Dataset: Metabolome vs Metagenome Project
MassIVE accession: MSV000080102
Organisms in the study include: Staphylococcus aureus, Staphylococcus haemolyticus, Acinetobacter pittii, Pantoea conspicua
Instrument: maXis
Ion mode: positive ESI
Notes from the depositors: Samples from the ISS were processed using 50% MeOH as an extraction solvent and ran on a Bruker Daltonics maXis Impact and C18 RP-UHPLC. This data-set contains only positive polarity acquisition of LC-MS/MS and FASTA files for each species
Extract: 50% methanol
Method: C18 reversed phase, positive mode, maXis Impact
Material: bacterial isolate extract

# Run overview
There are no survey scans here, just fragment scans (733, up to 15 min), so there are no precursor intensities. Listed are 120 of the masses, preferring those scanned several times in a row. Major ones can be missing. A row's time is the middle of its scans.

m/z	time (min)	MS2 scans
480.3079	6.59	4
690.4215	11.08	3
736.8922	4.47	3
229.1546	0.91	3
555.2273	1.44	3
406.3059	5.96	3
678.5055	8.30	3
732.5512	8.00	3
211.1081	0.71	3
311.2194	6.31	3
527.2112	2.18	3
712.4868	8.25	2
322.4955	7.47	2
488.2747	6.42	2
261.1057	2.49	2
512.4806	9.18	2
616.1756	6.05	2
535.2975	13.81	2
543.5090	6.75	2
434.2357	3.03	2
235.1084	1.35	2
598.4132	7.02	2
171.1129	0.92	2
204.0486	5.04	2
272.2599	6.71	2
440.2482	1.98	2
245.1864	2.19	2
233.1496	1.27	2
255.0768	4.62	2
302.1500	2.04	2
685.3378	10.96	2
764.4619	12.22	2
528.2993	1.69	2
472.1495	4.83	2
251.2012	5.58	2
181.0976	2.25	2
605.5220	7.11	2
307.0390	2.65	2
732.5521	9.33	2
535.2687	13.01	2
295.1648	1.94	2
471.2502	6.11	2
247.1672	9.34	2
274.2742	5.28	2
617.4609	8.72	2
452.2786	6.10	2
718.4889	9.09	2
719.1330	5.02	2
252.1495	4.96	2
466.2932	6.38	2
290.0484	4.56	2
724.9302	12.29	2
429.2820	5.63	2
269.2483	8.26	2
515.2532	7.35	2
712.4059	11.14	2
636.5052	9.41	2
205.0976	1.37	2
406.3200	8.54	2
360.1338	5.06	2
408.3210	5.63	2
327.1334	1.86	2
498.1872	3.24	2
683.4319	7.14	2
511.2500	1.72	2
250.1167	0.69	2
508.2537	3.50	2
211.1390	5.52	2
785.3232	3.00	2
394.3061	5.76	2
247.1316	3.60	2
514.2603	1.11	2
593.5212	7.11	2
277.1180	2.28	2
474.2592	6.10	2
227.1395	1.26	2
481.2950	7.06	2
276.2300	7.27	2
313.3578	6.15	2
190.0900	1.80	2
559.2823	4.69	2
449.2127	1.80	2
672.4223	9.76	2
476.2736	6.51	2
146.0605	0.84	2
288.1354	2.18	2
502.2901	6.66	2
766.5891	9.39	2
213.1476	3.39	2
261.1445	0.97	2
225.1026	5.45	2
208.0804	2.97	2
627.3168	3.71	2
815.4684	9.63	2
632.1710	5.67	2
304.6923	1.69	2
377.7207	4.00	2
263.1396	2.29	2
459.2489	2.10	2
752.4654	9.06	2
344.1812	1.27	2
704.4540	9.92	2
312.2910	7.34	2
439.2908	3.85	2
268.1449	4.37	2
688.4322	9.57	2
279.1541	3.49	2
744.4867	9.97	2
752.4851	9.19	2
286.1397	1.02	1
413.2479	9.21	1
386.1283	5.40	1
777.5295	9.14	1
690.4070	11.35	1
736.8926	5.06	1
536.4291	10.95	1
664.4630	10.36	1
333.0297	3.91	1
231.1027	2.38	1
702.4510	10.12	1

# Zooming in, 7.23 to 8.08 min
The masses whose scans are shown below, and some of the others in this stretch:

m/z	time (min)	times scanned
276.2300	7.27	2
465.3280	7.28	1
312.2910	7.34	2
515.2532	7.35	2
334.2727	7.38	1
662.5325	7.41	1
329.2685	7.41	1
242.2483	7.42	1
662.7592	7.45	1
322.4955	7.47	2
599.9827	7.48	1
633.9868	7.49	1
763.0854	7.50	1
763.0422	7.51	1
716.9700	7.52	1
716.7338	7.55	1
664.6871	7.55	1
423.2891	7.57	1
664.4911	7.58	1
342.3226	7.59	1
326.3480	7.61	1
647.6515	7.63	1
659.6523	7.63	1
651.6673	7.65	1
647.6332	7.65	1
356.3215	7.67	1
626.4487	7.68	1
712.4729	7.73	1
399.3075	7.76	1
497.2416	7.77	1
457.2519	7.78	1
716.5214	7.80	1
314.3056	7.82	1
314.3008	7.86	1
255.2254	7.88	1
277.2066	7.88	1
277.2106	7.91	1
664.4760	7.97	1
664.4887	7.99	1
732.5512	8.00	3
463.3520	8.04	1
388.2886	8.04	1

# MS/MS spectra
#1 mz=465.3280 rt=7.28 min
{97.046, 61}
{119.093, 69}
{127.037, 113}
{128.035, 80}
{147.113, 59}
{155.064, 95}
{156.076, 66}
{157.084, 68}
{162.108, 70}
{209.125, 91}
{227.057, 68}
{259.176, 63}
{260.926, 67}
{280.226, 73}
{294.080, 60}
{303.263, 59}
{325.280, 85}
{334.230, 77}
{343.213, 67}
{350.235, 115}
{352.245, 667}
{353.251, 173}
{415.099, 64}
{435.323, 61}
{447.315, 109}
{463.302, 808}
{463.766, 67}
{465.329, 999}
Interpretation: Fragments with one fitting formula: 156.076 C6H10N3O2+, 128.035 C5H6NO3+. No formula scored well. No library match.

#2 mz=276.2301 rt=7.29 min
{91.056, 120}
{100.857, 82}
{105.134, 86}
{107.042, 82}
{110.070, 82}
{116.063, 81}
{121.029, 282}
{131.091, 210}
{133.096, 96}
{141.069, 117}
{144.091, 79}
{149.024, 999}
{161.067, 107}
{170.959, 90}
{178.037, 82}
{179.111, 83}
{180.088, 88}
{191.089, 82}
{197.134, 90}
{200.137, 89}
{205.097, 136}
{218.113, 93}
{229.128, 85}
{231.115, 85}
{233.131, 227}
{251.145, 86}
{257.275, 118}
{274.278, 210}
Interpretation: No formula scored well. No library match.

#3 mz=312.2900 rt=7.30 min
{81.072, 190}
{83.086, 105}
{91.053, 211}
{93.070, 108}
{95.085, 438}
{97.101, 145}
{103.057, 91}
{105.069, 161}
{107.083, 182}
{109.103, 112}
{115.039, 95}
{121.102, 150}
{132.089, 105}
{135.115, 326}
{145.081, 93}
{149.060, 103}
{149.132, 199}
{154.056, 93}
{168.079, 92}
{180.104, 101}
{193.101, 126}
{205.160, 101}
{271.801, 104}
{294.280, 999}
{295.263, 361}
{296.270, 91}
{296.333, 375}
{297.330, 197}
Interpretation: Ion formula C19H38NO2+; adduct and structure open.
Assigned peaks:
  295.263 C19H35O2+
  294.280 C19H36NO+
  149.132 C11H17+
  121.102 C9H13+
  105.069 C8H9+
  97.101 C7H13+
  95.085 C7H11+
  93.070 C7H9+
  83.086 C6H11+

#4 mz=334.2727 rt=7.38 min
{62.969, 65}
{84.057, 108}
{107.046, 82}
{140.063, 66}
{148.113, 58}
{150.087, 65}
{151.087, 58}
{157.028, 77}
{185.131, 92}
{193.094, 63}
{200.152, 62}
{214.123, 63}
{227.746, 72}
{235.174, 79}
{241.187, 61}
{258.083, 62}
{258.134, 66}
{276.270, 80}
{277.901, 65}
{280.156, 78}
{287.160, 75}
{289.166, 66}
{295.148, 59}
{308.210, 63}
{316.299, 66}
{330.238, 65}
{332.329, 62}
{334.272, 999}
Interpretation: Ion formula probably C19H37NNaO2+. This ion alone may not settle the call.

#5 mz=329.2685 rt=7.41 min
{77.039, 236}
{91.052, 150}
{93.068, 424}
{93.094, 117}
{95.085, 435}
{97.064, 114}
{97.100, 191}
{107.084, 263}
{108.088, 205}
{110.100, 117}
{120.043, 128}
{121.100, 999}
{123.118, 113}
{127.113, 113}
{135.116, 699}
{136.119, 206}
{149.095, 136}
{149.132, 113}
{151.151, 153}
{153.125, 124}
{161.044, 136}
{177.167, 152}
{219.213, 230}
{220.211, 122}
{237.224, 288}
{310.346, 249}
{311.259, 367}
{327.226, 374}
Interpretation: A weak lead: MG 16:1, C19H36O4, [M+H]+.

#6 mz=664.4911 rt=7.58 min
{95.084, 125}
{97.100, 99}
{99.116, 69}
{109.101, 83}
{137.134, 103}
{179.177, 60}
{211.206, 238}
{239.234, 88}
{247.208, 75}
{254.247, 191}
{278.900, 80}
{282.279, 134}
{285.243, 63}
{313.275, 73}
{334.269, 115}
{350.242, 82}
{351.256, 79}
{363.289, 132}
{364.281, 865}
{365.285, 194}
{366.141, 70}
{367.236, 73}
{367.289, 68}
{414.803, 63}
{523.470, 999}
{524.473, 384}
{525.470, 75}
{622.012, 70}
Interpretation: Fragments are those of a phosphatidylethanolamine. Mass fits PE 30:0, C35H70NO8P, as [M+H]+.
Assigned peaks:
  523.470 C33H63O4+
  363.289 C23H39O3+
  313.275 C19H37O3+
  285.243 C17H33O3+
  282.279 C18H36NO+
  254.247 C16H32NO+
  211.206 C14H27O+
  109.101 C8H13+
  95.084 C7H11+

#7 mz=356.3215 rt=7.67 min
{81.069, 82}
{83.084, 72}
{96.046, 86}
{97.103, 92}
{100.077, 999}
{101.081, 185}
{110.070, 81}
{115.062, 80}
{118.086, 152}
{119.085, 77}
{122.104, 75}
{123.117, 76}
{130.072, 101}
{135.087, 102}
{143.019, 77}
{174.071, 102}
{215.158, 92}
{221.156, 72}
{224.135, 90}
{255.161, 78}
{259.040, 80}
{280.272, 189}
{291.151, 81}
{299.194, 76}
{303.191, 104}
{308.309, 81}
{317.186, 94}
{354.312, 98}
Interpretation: Fragments with one fitting formula: 123.117 C9H15+, 119.085 C9H11+, 118.086 C5H12NO2+, 110.070 C5H8N3+. No formula scored well. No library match.

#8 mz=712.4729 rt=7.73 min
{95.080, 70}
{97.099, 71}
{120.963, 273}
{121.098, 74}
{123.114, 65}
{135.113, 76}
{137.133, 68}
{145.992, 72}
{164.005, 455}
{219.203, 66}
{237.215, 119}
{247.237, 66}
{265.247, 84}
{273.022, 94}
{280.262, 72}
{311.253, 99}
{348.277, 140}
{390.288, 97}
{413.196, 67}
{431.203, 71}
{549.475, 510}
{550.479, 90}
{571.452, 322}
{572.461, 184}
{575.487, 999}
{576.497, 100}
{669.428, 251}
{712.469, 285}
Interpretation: Precursor loses C2H8NO4P to 571.452. Fragments with one fitting formula: 137.133 C10H17+. No formula scored well. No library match.

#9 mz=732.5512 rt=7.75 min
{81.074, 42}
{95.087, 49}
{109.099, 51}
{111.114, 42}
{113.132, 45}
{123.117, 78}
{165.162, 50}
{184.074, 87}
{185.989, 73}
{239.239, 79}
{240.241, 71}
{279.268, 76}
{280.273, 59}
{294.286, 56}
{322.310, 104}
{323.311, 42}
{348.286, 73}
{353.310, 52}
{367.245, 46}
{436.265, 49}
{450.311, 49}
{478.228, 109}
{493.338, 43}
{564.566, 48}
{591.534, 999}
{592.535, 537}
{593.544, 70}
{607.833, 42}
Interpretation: Ion formula probably C40H79NO8P+. Class: Glycerophospholipids.
Assigned peaks:
  591.534 C38H71O4+
  322.310 C21H40NO+
  279.268 C19H35O+
  184.074 C5H15NO4P+
  123.117 C9H15+
  113.132 C8H17+

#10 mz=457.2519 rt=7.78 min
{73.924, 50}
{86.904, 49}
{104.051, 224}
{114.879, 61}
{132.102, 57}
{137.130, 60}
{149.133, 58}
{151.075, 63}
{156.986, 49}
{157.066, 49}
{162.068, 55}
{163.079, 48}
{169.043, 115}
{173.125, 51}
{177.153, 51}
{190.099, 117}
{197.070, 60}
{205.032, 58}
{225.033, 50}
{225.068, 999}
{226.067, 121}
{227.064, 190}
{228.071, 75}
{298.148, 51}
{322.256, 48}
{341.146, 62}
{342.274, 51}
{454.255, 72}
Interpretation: Fragments with one fitting formula: 149.133 C11H17+, 132.102 C6H14NO2+. No formula scored well. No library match.

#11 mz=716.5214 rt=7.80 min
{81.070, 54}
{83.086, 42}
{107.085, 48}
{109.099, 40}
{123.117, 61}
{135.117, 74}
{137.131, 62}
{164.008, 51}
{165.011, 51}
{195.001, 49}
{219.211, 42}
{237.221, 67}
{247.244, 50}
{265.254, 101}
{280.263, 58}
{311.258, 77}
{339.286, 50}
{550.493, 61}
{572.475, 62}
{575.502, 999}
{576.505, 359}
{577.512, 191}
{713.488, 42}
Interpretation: [M+H]+ of PE 34:2, C39H74NO8P (rule-based lipid annotation).
Assigned peaks:
  575.502 C37H67O4+
  550.493 C31H69NO4P+
  311.258 C19H35O3+
  280.263 C18H34NO+
  265.254 C18H33O+
  237.221 C16H29O+
  219.211 C16H27+
  137.131 C10H17+
  135.117 C10H15+
  123.117 C9H15+
  107.085 C8H11+
  83.086 C6H11+
  81.070 C6H9+

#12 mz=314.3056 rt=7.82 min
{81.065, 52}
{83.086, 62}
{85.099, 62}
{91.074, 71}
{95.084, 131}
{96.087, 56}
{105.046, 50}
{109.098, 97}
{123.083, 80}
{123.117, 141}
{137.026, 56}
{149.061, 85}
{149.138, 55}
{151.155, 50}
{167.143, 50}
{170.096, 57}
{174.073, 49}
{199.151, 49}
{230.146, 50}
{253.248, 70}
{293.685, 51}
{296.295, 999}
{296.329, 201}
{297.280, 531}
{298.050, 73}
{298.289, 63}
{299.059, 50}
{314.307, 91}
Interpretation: [M+H]+ of C19H39NO2; a weak lead is Heptadecanoyl Ethanolamide, CCCCCCCCCCCCCCCCC(=O)NCCO or something close to it.
Assigned peaks:
  314.307 C19H40NO2+ precursor
  297.280 C19H37O2+
  296.295 C19H38NO+
  167.143 C11H19O+
  123.117 C9H15+
  95.084 C7H11+
  83.086 C6H11+
Ranked candidates for C19H39NO2 [M+H]+:
  Heptadecanoyl Ethanolamide, CCCCCCCCCCCCCCCCC(=O)NCCO 0.15
  something else 0.85

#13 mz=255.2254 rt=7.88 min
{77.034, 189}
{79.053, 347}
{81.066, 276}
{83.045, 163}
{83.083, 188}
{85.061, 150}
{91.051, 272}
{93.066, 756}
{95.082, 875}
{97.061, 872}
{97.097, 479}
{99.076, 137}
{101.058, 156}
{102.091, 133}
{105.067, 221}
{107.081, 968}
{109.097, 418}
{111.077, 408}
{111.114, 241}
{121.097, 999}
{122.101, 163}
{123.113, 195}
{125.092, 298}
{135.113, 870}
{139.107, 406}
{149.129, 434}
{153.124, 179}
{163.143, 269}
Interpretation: No formula scored well. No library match.

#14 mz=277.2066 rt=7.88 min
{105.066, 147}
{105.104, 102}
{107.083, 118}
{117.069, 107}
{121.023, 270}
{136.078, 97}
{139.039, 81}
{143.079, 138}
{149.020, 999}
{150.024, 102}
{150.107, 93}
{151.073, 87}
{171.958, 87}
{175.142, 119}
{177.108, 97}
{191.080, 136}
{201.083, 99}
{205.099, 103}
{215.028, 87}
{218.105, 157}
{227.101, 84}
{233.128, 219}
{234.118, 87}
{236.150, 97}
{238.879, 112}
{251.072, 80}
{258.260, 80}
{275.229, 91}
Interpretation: No formula scored well. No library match.

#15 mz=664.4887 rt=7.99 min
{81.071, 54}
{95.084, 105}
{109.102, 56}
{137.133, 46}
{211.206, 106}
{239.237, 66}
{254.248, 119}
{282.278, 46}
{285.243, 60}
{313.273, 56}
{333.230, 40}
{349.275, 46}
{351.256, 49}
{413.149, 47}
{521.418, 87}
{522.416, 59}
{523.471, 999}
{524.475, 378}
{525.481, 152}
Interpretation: [M+H]+ of PE 30:0, C35H70NO8P (rule-based lipid annotation). Only the total of carbons and double bonds is known.
Assigned peaks:
  523.471 C33H63O4+
  521.418 C32H57O5+
  349.275 C22H37O3+
  313.273 C19H37O3+
  285.243 C17H33O3+
  282.278 C18H36NO+
  254.248 C16H32NO+
  239.237 C16H31O+
  211.206 C14H27O+
  109.102 C8H13+

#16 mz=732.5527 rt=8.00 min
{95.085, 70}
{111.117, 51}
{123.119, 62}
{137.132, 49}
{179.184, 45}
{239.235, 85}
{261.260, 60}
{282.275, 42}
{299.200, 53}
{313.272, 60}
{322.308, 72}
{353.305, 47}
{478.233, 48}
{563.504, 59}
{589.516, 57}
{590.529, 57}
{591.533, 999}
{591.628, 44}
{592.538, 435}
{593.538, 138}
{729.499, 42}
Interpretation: phosphatidylethanolamine; PE 35:1; C40H78NO8P; [M+H]+. Only the total of carbons and double bonds is known.
Assigned peaks:
  591.533 C38H71O4+
  590.529 C34H73NO4P+
  589.516 C38H69O4+
  563.504 C36H67O4+
  353.305 C22H41O3+
  313.272 C19H37O3+
  239.235 C16H31O+
  137.132 C10H17+
  111.117 C8H15+
  95.085 C7H11+

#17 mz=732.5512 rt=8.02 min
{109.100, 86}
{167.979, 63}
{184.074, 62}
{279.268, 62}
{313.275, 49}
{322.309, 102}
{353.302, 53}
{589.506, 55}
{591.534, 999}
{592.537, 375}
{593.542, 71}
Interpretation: Ion formula C40H79NO8P+; adduct and structure open. Class: Glycerophospholipids.
Assigned peaks:
  591.534 C38H71O4+
  322.309 C21H40NO+
  313.275 C19H37O3+
  279.268 C19H35O+
  184.074 C5H15NO4P+
  109.100 C8H13+

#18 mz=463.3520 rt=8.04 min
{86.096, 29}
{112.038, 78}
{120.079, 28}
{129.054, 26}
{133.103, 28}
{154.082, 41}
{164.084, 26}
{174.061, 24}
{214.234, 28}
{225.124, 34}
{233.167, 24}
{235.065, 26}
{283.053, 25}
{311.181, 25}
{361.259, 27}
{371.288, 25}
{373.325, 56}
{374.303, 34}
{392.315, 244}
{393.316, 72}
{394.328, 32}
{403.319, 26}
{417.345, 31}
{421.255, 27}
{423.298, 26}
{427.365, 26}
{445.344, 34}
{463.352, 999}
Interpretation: Precursor loses CH2O2 to 417.345. Fragments with one fitting formula: 86.096 C5H12N+. No formula scored well. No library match.

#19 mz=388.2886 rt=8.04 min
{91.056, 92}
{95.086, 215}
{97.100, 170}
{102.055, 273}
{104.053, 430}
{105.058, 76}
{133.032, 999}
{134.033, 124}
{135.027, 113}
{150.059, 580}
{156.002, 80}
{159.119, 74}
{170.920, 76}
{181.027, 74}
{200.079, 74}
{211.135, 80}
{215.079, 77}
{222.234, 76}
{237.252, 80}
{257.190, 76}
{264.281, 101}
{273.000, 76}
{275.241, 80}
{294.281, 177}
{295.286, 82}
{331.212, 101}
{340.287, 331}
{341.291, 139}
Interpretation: Formula C21H41NO3S, ion [M+H]+. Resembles Met-C16:0 (C(CCCCCCCC)CCCCCCC(=O)NC(CCSC)C(=O)O) but not peak for peak; possibly an isomer. Branching and double-bond position are not determined by this spectrum.
Assigned peaks:
  150.059 C5H12NO2S+
  135.027 C8H7S+
  133.032 C5H9O2S+
  104.053 C4H10NS+
  102.055 C4H8NO2+
  95.086 C7H11+

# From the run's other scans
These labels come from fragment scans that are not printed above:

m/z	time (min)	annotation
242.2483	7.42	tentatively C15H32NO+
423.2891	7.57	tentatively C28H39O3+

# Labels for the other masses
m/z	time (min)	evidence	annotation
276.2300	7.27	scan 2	unknown
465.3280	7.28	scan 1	unknown
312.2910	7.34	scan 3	C19H38NO2+
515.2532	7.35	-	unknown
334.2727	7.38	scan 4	tentatively C19H37NNaO2+
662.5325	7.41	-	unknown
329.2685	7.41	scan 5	tentatively MG 16:1, C19H36O4 [M+H]+
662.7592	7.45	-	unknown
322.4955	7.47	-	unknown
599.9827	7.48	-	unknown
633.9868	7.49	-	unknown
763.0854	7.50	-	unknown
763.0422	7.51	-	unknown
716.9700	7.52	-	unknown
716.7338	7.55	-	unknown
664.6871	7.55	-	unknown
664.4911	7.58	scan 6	PE 30:0, C35H70NO8P [M+H]+
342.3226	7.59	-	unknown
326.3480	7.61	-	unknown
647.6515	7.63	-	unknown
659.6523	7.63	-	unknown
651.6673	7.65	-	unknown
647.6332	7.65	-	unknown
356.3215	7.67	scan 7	unknown
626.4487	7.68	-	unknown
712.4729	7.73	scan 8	unknown
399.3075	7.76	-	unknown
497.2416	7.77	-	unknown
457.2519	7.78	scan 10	unknown
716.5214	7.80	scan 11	PE 34:2, C39H74NO8P [M+H]+
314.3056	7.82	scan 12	tentatively Heptadecanoyl Ethanolamide or an isomer, C19H39NO2 [M+H]+
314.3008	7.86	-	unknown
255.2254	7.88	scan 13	unknown
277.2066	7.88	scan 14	unknown
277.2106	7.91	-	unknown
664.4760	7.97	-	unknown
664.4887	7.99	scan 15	PE 30:0, C35H70NO8P [M+H]+
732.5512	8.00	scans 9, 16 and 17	PE 35:1, C40H78NO8P [M+H]+
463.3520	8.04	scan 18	unknown
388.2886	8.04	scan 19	tentatively Met-C16:0 or an isomer, C21H41NO3S [M+H]+